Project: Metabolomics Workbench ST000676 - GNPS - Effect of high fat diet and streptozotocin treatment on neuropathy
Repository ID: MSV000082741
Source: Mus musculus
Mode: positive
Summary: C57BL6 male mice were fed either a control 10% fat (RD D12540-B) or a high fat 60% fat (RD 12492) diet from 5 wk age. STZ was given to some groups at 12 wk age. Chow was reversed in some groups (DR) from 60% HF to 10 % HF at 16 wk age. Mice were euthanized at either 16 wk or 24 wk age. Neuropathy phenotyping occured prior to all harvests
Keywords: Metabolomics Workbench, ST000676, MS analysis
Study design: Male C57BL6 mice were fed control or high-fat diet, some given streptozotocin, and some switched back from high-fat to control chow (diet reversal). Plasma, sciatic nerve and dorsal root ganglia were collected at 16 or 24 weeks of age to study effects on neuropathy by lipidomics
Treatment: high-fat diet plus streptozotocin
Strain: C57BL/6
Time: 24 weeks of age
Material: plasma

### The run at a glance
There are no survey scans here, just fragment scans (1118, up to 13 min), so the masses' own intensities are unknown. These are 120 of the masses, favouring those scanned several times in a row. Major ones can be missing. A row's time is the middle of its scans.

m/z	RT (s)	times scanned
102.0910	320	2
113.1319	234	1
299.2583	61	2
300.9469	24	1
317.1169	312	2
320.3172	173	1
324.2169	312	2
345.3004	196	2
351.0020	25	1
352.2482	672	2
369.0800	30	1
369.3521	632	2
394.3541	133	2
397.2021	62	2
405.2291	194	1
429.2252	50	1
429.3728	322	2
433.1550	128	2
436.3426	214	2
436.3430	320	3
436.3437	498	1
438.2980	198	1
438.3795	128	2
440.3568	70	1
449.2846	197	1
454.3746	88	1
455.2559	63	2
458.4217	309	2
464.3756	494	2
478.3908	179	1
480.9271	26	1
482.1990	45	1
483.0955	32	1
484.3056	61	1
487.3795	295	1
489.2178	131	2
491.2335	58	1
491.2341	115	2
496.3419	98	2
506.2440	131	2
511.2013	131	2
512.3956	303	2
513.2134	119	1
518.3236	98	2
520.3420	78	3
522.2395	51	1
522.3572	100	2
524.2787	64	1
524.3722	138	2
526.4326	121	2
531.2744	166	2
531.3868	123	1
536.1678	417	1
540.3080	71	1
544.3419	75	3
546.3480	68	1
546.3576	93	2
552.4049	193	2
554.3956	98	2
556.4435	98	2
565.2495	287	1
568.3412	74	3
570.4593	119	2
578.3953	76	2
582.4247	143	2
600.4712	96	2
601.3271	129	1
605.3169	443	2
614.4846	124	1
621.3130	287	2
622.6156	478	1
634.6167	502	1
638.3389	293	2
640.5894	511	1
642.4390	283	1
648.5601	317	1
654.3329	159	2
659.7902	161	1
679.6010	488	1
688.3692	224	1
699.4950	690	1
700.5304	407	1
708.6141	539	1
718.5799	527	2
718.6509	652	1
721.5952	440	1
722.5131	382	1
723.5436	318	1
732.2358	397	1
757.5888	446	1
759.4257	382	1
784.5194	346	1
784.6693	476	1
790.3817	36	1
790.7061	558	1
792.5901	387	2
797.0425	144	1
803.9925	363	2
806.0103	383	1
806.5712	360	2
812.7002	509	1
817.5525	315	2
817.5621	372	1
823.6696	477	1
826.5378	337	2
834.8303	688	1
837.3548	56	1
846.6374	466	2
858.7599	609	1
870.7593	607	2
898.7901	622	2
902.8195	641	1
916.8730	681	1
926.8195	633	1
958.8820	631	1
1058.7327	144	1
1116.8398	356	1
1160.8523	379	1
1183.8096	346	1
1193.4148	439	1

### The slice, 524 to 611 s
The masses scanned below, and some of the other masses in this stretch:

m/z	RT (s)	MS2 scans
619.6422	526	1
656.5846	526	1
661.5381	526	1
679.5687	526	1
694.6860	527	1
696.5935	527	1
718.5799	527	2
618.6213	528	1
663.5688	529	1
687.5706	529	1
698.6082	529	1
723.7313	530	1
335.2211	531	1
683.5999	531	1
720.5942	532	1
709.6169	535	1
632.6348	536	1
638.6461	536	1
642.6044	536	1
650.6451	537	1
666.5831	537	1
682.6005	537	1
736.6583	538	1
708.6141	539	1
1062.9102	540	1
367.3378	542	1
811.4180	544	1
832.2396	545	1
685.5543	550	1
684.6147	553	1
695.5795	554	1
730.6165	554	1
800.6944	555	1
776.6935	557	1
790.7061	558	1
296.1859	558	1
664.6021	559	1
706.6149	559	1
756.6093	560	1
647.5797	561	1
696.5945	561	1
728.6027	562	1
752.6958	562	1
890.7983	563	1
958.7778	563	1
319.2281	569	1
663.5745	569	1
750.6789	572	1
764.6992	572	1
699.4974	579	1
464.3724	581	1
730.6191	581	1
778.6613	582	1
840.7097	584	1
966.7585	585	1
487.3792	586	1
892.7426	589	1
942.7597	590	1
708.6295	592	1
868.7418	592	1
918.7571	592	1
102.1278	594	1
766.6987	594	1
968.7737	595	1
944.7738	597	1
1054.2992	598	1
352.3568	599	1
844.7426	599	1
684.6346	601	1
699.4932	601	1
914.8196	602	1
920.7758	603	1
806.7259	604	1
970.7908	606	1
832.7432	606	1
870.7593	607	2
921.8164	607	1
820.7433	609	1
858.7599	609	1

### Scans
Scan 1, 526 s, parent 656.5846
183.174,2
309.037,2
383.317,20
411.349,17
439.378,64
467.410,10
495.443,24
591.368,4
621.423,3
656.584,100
Lipid: TG 36:0 (C39H74O6, [M+NH4]+).
Peaks: 383.317: C23H43O4+; 411.349: C25H47O4+; 439.378: C27H51O4+; 467.410: C29H55O4+; 495.443: C31H59O4+; 656.584: C39H78NO6+ (precursor)

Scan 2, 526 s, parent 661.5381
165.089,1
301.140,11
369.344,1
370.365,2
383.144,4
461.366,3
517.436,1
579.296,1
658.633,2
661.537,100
Appears at about the same time as scan 1, and the two masses fit one molecule, C39H74O6, as [M+NH4]+ there and [M+Na]+ here. From this scan alone: Best ion formula, uncertain: C36H73N2O8+. A better scan would help confirm this.

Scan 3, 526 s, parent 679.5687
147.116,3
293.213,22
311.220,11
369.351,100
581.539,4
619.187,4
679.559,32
Best ion formula, uncertain: C45H75O4+. This ion alone may not settle the call. (p = 0.81).
Peaks: 311.220: C18H31O4+; 369.351: C27H45+; 679.559: C45H75O4+ (precursor)

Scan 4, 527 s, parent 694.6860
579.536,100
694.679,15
Likely inorganic or metal-containing ion. (p = 0.80)

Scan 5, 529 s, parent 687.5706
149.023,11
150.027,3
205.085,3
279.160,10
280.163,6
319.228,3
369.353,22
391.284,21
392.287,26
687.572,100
Best ion formula, uncertain: C47H75O3+. A better scan would help confirm this.

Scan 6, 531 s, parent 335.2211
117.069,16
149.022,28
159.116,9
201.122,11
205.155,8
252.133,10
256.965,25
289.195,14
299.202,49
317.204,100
Ion formula C20H31O4+; adduct and structure open. A better scan would help confirm this.

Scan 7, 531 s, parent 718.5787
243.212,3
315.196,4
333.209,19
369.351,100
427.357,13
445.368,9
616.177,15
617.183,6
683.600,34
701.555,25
Likely formula C47H72O4 ([M+NH4]+, ion C47H76NO4+). (p = 0.90). Likely class: Steroids and steroid derivatives. A better scan would help confirm this.
Peaks: 315.196: C20H27O3+; 333.209: C23H27NO+•; 369.351: C27H45+; 427.357: C29H47O2+; 445.368: C29H49O3+
Chance of each structure for C47H72O4 [M+NH4]+: CCCCC1CCC(c2ccc(OC(=O)CCC(=O)OC3CCC4(C)C(=CCC5C4CCC4(C)C(C(C)CCCC(C)C)CCC54)C3)cc2)CC1 (0.12); CC(C)CCCC(C)C1CCC2C3CC=C4CC(OC(=O)CCCC=CCC5C=CC(=O)C5=CC=CCCCCCO)CCC4(C)C3CCC12C (in silico) (0.04); other (0.84)

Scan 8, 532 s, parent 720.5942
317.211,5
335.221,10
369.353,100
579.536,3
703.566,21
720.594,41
Best ion formula, uncertain: C45H79NNaO4+. This ion alone may not settle the call. (p = 0.87).
Peaks: 317.211: C20H29O3+; 369.353: C27H45+; 703.566: C45H76NaO4+ (NH3 lost); 720.594: C45H79NNaO4+ (precursor)

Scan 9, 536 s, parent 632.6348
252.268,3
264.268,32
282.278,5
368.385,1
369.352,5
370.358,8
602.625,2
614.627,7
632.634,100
Ion formula C42H82NO2+; adduct and structure open. (p = 1.00). Likely class: Sphingolipids.
Peaks: 252.268: C17H34N+; 264.268: C18H34N+; 282.278: C18H36NO+; 602.625: C41H80NO+ (CH2O lost); 632.634: C42H82NO2+ (precursor)

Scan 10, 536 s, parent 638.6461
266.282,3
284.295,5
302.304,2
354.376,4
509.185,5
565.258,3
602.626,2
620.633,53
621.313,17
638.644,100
Probably Cer 41:0;O2, C41H83NO3, as [M+H]+. A better scan would help confirm this. (p = 0.76).
Peaks: 284.295: C18H38NO+; 620.633: C41H82NO2+ (H2O lost); 638.644: C41H84NO3+ (precursor)

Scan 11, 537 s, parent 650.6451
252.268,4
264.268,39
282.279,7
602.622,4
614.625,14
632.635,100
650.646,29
ceramide; Cer 18:1;O2/24:0; C42H83NO3; [M+H]+. Double-bond positions are not determined.
Peaks: 252.268: C17H34N+; 264.268: C18H34N+; 282.279: C18H36NO+; 614.625: C42H80NO+ (2 H2O lost); 632.635: C42H82NO2+ (H2O lost); 650.646: C42H84NO3+ (precursor)

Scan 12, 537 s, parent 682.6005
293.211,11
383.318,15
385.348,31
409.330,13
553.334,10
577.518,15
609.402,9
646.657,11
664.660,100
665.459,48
Ion formula C41H80NO6+; adduct and structure open.

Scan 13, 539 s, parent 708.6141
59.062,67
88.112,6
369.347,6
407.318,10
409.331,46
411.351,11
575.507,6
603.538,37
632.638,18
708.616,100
Ion formula C43H82NO6+; adduct and structure open. A better scan would help confirm this.

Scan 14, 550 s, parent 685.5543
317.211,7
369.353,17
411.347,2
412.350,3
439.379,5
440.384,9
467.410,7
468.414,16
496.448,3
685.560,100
Ranked ion formulas (unconfirmed): C42H73N2O5+, score 0.15.

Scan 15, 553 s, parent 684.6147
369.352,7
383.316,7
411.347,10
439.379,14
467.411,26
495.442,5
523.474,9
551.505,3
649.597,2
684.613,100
Lipid: TG 38:0 (C41H78O6, [M+NH4]+). Only the total of carbons and double bonds is known.
Peaks: 369.352: C27H45+; 383.316: C23H43O4+; 411.347: C25H47O4+; 439.379: C27H51O4+; 467.411: C29H55O4+; 495.442: C31H59O4+; 523.474: C33H63O4+; 551.505: C35H67O4+; 684.613: C41H82NO6+ (precursor)

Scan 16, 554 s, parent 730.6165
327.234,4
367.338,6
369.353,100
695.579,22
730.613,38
Probably CE 22:6;O, C49H76O3, as [M+NH4]+. (p = 0.85).
Peaks: 367.338: C27H43+; 369.353: C27H45+; 695.579: C49H75O2+ (H2O + NH3 lost); 730.613: C49H80NO3+ (precursor)

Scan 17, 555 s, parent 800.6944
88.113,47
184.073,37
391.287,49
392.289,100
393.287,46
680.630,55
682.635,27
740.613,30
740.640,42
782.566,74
Fragments with one fitting formula: 88.113 C5H14N+.

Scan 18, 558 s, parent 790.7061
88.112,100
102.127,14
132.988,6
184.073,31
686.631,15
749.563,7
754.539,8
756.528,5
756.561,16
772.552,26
Fragments with one fitting formula: 102.127 C6H16N+, 88.112 C5H14N+.

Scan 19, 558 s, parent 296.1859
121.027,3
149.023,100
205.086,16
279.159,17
[M+NH4]+ of C16H22O4; probably Dibutyl phthalate, CCCCOC(=O)c1ccccc1C(=O)OCCCC or a near isomer. (p = 0.90). Likely class: Benzene and substituted derivatives.
Peaks: 149.023: C8H5O3+; 279.159: C16H23O4+ (NH3 lost)
Chance of each structure for C16H22O4 [M+NH4]+: Dibutyl phthalate, CCCCOC(=O)c1ccccc1C(=O)OCCCC (0.45); Diisobutyl phthalate, CC(C)COC(=O)c1ccccc1C(=O)OCC(C)C (0.03); other (0.52)

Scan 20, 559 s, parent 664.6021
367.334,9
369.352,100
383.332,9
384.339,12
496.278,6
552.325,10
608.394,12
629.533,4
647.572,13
Level 3: CE 18:3 | C45H74O2 | [M+NH4]+.
Peaks: 367.334: C27H43+; 369.352: C27H45+; 383.332: C27H43O+; 384.339: C27H44O+•

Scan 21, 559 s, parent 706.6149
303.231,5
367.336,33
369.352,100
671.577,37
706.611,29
[M+NH4]+ of CE 20:4;O, C47H76O3. (p = 0.99).
Peaks: 303.231: C20H31O2+; 367.336: C27H43+; 369.352: C27H45+; 671.577: C47H75O2+ (H2O + NH3 lost); 706.611: C47H80NO3+ (precursor)

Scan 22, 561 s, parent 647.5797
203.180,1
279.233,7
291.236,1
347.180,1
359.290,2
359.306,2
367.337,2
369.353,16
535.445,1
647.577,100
Appears at about the same time as scan 20, and the two masses fit one molecule, C45H74O2, as [M+NH4]+ there and [M+H]+ here. A weak lead: CE 18:3, C45H74O2, [M+H]+. (p = 0.53).
Peaks: 203.180: C15H23+; 279.233: C18H31O2+; 367.337: C27H43+; 369.353: C27H45+; 647.577: C45H75O2+ (precursor)

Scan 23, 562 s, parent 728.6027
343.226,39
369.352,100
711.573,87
A weak lead: CE 22:7;O, C49H74O3, [M+NH4]+. (p = 0.54).
Peaks: 343.226: C22H31O3+; 369.352: C27H45+; 711.573: C49H75O3+ (NH3 lost)

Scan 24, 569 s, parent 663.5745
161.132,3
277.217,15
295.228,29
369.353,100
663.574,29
Likely formula C45H74O3 ([M+H]+, ion C45H75O3+). (p = 1.00).
Peaks: 277.217: C18H29O2+; 295.228: C18H31O3+; 369.353: C27H45+; 663.574: C45H75O3+ (precursor)
Chance of each structure for C45H74O3 [M+H]+: CCCCCc1oc(CCCCCCC(=O)OC2CCC3(C)C(=CCC4C3CCC3(C)C(C(C)CCCC(C)C)CCC43)C2)c(C)c1C (0.14); other (0.86)

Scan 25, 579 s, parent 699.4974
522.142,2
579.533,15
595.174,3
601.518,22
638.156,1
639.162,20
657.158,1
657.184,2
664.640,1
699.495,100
Likely formula C37H73O8P ([M+Na]+, ion C37H73NaO8P+). (p = 0.81). Likely class: Glycerophospholipids.
Peaks: 579.533: C35H72NaO4+; 601.518: C37H70NaO4+ (H3PO4 lost); 699.495: C37H73NaO8P+ (precursor)

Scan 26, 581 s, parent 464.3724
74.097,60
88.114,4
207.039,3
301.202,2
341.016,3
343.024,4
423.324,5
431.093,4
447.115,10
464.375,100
Best ion formula, uncertain: C28H50NO4+. (p = 0.73). Likely class: Steroids and steroid derivatives. A better scan would help confirm this.
Peaks: 74.097: C4H12N+; 464.375: C28H50NO4+ (precursor)

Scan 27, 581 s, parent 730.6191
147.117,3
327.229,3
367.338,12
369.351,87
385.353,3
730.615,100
Probably CE 22:6;O, C49H76O3, as [M+NH4]+. (p = 0.83).
Peaks: 369.351: C27H45+; 730.615: C49H80NO3+ (precursor)

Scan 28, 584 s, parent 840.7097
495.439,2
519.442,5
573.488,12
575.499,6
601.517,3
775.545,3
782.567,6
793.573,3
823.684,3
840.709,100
[M+NH4]+ of TG 50:6, C53H90O6 (rule-based lipid annotation). Sum composition; the individual chains are not resolved.
Peaks: 495.439: C31H59O4+; 519.442: C33H59O4+; 573.488: C37H65O4+; 601.517: C39H69O4+; 823.684: C53H91O6+ (NH3 lost); 840.709: C53H94NO6+ (precursor)

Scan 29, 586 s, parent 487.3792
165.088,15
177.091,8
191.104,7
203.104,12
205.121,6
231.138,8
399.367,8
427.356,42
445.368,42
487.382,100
Precursor loses C2H2O to 445.368, C2H4O2 to 427.356.

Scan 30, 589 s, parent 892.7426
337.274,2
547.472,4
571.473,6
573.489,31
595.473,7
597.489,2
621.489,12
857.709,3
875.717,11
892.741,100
[M+NH4]+ of TG 54:8, C57H94O6 (rule-based lipid annotation).
Peaks: 337.274: C21H37O3+; 547.472: C35H63O4+; 571.473: C37H63O4+; 573.489: C37H65O4+; 595.473: C39H63O4+; 597.489: C39H65O4+; 621.489: C41H65O4+; 875.717: C57H95O6+ (NH3 lost); 892.741: C57H98NO6+ (precursor)

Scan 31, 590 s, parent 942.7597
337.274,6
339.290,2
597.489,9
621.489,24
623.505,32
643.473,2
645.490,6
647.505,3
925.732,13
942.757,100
triacylglycerol; TG 58:11; C61H96O6; [M+NH4]+.
Peaks: 337.274: C21H37O3+; 339.290: C21H39O3+; 597.489: C39H65O4+; 621.489: C41H65O4+; 623.505: C41H67O4+; 643.473: C43H63O4+; 645.490: C43H65O4+; 647.505: C43H67O4+; 925.732: C61H97O6+ (NH3 lost); 942.757: C61H100NO6+ (precursor)

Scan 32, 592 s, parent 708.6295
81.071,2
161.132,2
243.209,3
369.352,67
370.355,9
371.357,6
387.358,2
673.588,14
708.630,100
Likely formula C47H78O3 ([M+NH4]+, ion C47H82NO3+). (p = 0.95).
Peaks: 243.209: C18H27+; 369.352: C27H45+; 673.588: C47H77O2+ (H2O + NH3 lost); 708.630: C47H82NO3+ (precursor)

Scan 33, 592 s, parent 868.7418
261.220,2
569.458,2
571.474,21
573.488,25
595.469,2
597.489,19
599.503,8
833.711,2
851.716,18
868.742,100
[M+NH4]+ of TG 52:6, C55H94O6 (rule-based lipid annotation).
Peaks: 261.220: C18H29O+; 569.458: C37H61O4+; 571.474: C37H63O4+; 573.488: C37H65O4+; 595.469: C39H63O4+; 597.489: C39H65O4+; 599.503: C39H67O4+; 851.716: C55H95O6+ (NH3 lost); 868.742: C55H98NO6+ (precursor)

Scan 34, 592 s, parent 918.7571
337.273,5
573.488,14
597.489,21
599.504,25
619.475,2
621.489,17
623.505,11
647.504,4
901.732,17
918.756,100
Level 3: TG 56:9 | C59H96O6 | [M+NH4]+.
Peaks: 337.273: C21H37O3+; 573.488: C37H65O4+; 597.489: C39H65O4+; 599.504: C39H67O4+; 619.475: C41H63O4+; 621.489: C41H65O4+; 623.505: C41H67O4+; 647.504: C43H67O4+; 901.732: C59H97O6+ (NH3 lost); 918.756: C59H100NO6+ (precursor)

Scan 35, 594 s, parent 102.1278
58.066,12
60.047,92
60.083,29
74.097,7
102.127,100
Best ion formula, uncertain: C6H16N+. Much of the strong signal is not assigned to this ion.

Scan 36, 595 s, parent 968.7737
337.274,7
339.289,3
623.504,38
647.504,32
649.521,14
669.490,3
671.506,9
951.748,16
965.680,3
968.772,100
Level 3: TG 60:12 | C63H98O6 | [M+NH4]+.
Peaks: 337.274: C21H37O3+; 339.289: C21H39O3+; 623.504: C41H67O4+; 647.504: C43H67O4+; 649.521: C43H69O4+; 669.490: C45H65O4+; 671.506: C45H67O4+; 951.748: C63H99O6+ (NH3 lost); 968.772: C63H102NO6+ (precursor)

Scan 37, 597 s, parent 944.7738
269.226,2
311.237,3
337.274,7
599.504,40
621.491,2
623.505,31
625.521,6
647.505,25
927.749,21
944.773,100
triacylglycerol; TG 58:10; C61H98O6; [M+NH4]+.
Peaks: 269.226: C20H29+; 311.237: C22H31O+; 337.274: C21H37O3+; 599.504: C39H67O4+; 621.491: C41H65O4+; 623.505: C41H67O4+; 625.521: C41H69O4+; 647.505: C43H67O4+; 944.773: C61H102NO6+ (precursor)

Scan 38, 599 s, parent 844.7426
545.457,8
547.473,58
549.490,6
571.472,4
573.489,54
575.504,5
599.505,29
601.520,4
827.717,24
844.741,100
triacylglycerol; TG 50:4; C53H94O6; [M+NH4]+.
Peaks: 545.457: C35H61O4+; 547.473: C35H63O4+; 549.490: C35H65O4+; 571.472: C37H63O4+; 573.489: C37H65O4+; 575.504: C37H67O4+; 599.505: C39H67O4+; 601.520: C39H69O4+; 827.717: C53H95O6+ (NH3 lost); 844.741: C53H98NO6+ (precursor)

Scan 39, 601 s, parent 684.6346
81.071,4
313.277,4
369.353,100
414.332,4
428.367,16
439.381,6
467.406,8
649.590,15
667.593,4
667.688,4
Likely formula C45H78O3 ([M+NH4]+, ion C45H82NO3+). A better scan would help confirm this. (p = 0.72).
Peaks: 369.353: C27H45+; 428.367: C29H48O2+•; 649.590: C45H77O2+ (H2O + NH3 lost)

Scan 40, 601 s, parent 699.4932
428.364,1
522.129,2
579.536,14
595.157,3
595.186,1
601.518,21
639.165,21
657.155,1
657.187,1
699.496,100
Best ion formula, uncertain: C37H73NaO8P+.

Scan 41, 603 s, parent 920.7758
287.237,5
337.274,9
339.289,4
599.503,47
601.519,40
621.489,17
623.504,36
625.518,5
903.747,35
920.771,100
triacylglycerol; TG 56:8; C59H98O6; [M+NH4]+.
Peaks: 287.237: C20H31O+; 337.274: C21H37O3+; 339.289: C21H39O3+; 599.503: C39H67O4+; 601.519: C39H69O4+; 621.489: C41H65O4+; 623.504: C41H67O4+; 625.518: C41H69O4+; 903.747: C59H99O6+ (NH3 lost); 920.771: C59H102NO6+ (precursor)

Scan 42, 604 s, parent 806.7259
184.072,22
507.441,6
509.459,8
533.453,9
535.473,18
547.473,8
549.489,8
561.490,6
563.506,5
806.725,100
triacylglycerol; TG 47:2; C50H92O6; [M+NH4]+.
Peaks: 507.441: C32H59O4+; 533.453: C34H61O4+; 535.473: C34H63O4+; 547.473: C35H63O4+; 549.489: C35H65O4+; 561.490: C36H65O4+; 563.506: C36H67O4+; 806.725: C50H96NO6+ (precursor)

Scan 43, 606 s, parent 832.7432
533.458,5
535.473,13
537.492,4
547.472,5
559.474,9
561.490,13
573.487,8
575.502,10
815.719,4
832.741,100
triacylglycerol; TG 49:3; C52H94O6; [M+NH4]+. Sum composition; the individual chains are not resolved.
Peaks: 533.458: C34H61O4+; 535.473: C34H63O4+; 547.472: C35H63O4+; 559.474: C36H63O4+; 561.490: C36H65O4+; 573.487: C37H65O4+; 575.502: C37H67O4+; 832.741: C52H98NO6+ (precursor)

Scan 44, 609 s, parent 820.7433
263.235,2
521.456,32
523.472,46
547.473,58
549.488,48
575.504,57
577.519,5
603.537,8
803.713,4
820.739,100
Level 3: TG 48:2 | C51H94O6 | [M+NH4]+.
Peaks: 521.456: C33H61O4+; 523.472: C33H63O4+; 547.473: C35H63O4+; 549.488: C35H65O4+; 575.504: C37H67O4+; 577.519: C37H69O4+; 603.537: C39H71O4+; 803.713: C51H95O6+ (NH3 lost); 820.739: C51H98NO6+ (precursor)

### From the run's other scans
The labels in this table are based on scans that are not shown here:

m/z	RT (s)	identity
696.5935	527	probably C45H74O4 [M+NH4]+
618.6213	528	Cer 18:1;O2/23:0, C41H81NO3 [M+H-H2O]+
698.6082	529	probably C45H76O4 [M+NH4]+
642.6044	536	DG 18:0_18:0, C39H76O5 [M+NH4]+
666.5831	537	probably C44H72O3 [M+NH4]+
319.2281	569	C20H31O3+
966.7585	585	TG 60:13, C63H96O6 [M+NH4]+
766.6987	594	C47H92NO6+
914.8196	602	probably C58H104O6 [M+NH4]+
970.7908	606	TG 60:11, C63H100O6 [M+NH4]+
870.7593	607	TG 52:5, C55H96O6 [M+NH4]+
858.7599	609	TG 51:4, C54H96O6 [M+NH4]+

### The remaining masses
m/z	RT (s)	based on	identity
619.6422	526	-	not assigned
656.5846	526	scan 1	TG 36:0, C39H74O6 [M+NH4]+
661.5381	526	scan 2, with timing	tentatively C36H73N2O8+, though it may just be [M+Na]+ of the molecule that gives 656.5846 (TG 36:0)
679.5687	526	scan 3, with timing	probably [M+H]+ of the molecule that gives 696.5935 (C45H74O4)
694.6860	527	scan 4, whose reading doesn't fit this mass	not assigned
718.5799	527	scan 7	probably C47H72O4 [M+NH4]+
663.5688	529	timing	probably [M+H-H2O]+ of the molecule that gives 698.6082 (C45H76O4)
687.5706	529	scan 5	tentatively C47H75O3+
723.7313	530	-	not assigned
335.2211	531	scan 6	probably C20H31O4+
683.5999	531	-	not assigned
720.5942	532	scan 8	tentatively C45H79NNaO4+
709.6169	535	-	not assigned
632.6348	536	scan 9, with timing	probably [M+H-H2O]+ of the molecule that gives 650.6451 (Cer 18:1;O2/24:0)
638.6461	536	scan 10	likely Cer 41:0;O2, C41H83NO3 [M+H]+
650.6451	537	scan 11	Cer 18:1;O2/24:0, C42H83NO3 [M+H]+
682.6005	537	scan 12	probably C41H80NO6+
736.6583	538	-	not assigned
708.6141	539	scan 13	probably C43H82NO6+
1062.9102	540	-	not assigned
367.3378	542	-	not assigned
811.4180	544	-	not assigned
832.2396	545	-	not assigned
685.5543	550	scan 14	not assigned
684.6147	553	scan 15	TG 38:0, C41H78O6 [M+NH4]+
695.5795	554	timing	probably [M+H-H2O]+ of the molecule that gives 730.6165 (likely CE 22:6;O)
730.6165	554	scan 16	likely CE 22:6;O, C49H76O3 [M+NH4]+
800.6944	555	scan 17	not assigned
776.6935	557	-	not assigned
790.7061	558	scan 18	not assigned
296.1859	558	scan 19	likely Dibutyl phthalate or an isomer, C16H22O4 [M+NH4]+, usually a lab contaminant
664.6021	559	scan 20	CE 18:3, C45H74O2 [M+NH4]+
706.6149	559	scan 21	CE 20:4;O, C47H76O3 [M+NH4]+
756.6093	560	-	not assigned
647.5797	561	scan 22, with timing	probably [M+H]+ of the molecule that gives 664.6021 (CE 18:3)
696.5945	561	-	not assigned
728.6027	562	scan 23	tentatively CE 22:7;O, C49H74O3 [M+NH4]+
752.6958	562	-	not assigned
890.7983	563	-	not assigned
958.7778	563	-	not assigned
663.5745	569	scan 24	probably C45H74O3 [M+H]+
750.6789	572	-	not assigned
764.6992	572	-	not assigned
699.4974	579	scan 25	probably C37H73O8P [M+Na]+
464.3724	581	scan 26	tentatively C28H50NO4+
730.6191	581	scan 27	likely CE 22:6;O, C49H76O3 [M+NH4]+
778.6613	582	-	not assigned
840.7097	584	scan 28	TG 50:6, C53H90O6 [M+NH4]+
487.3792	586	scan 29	not assigned
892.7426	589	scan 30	TG 54:8, C57H94O6 [M+NH4]+
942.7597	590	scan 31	TG 58:11, C61H96O6 [M+NH4]+
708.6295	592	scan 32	probably C47H78O3 [M+NH4]+
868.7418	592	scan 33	TG 52:6, C55H94O6 [M+NH4]+
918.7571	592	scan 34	TG 56:9, C59H96O6 [M+NH4]+
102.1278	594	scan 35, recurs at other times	tentatively C6H16N+ (the spectrum may be mixed) (perhaps background, or a peak's tail)
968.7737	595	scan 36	TG 60:12, C63H98O6 [M+NH4]+
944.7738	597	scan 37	TG 58:10, C61H98O6 [M+NH4]+
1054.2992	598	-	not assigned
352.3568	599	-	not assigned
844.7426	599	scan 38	TG 50:4, C53H94O6 [M+NH4]+
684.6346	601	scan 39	probably C45H78O3 [M+NH4]+
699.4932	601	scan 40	tentatively C37H73NaO8P+
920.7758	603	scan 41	TG 56:8, C59H98O6 [M+NH4]+
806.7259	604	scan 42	TG 47:2, C50H92O6 [M+NH4]+
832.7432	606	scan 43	TG 49:3, C52H94O6 [M+NH4]+
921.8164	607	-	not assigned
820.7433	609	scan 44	TG 48:2, C51H94O6 [M+NH4]+

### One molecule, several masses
- At 527 s, 2 masses probably come from one molecule, C45H74O4: 696.5935 [M+NH4]+ and 679.5687 [M+H]+.
- At 529 s, 2 masses probably come from one molecule, C45H76O4: 698.6082 [M+NH4]+ and 663.5688 [M+H-H2O]+.
- At 537 s, 2 masses probably come from one molecule, Cer 18:1;O2/24:0 (C42H83NO3): 650.6451 [M+H]+ and 632.6348 [M+H-H2O]+.
- At 554 s, 2 masses probably come from one molecule, likely CE 22:6;O (C49H76O3): 730.6165 [M+NH4]+ and 695.5795 [M+H-H2O]+.
- At 559 s, 2 masses probably come from one molecule, CE 18:3 (C45H74O2): 664.6021 [M+NH4]+ and 647.5797 [M+H]+.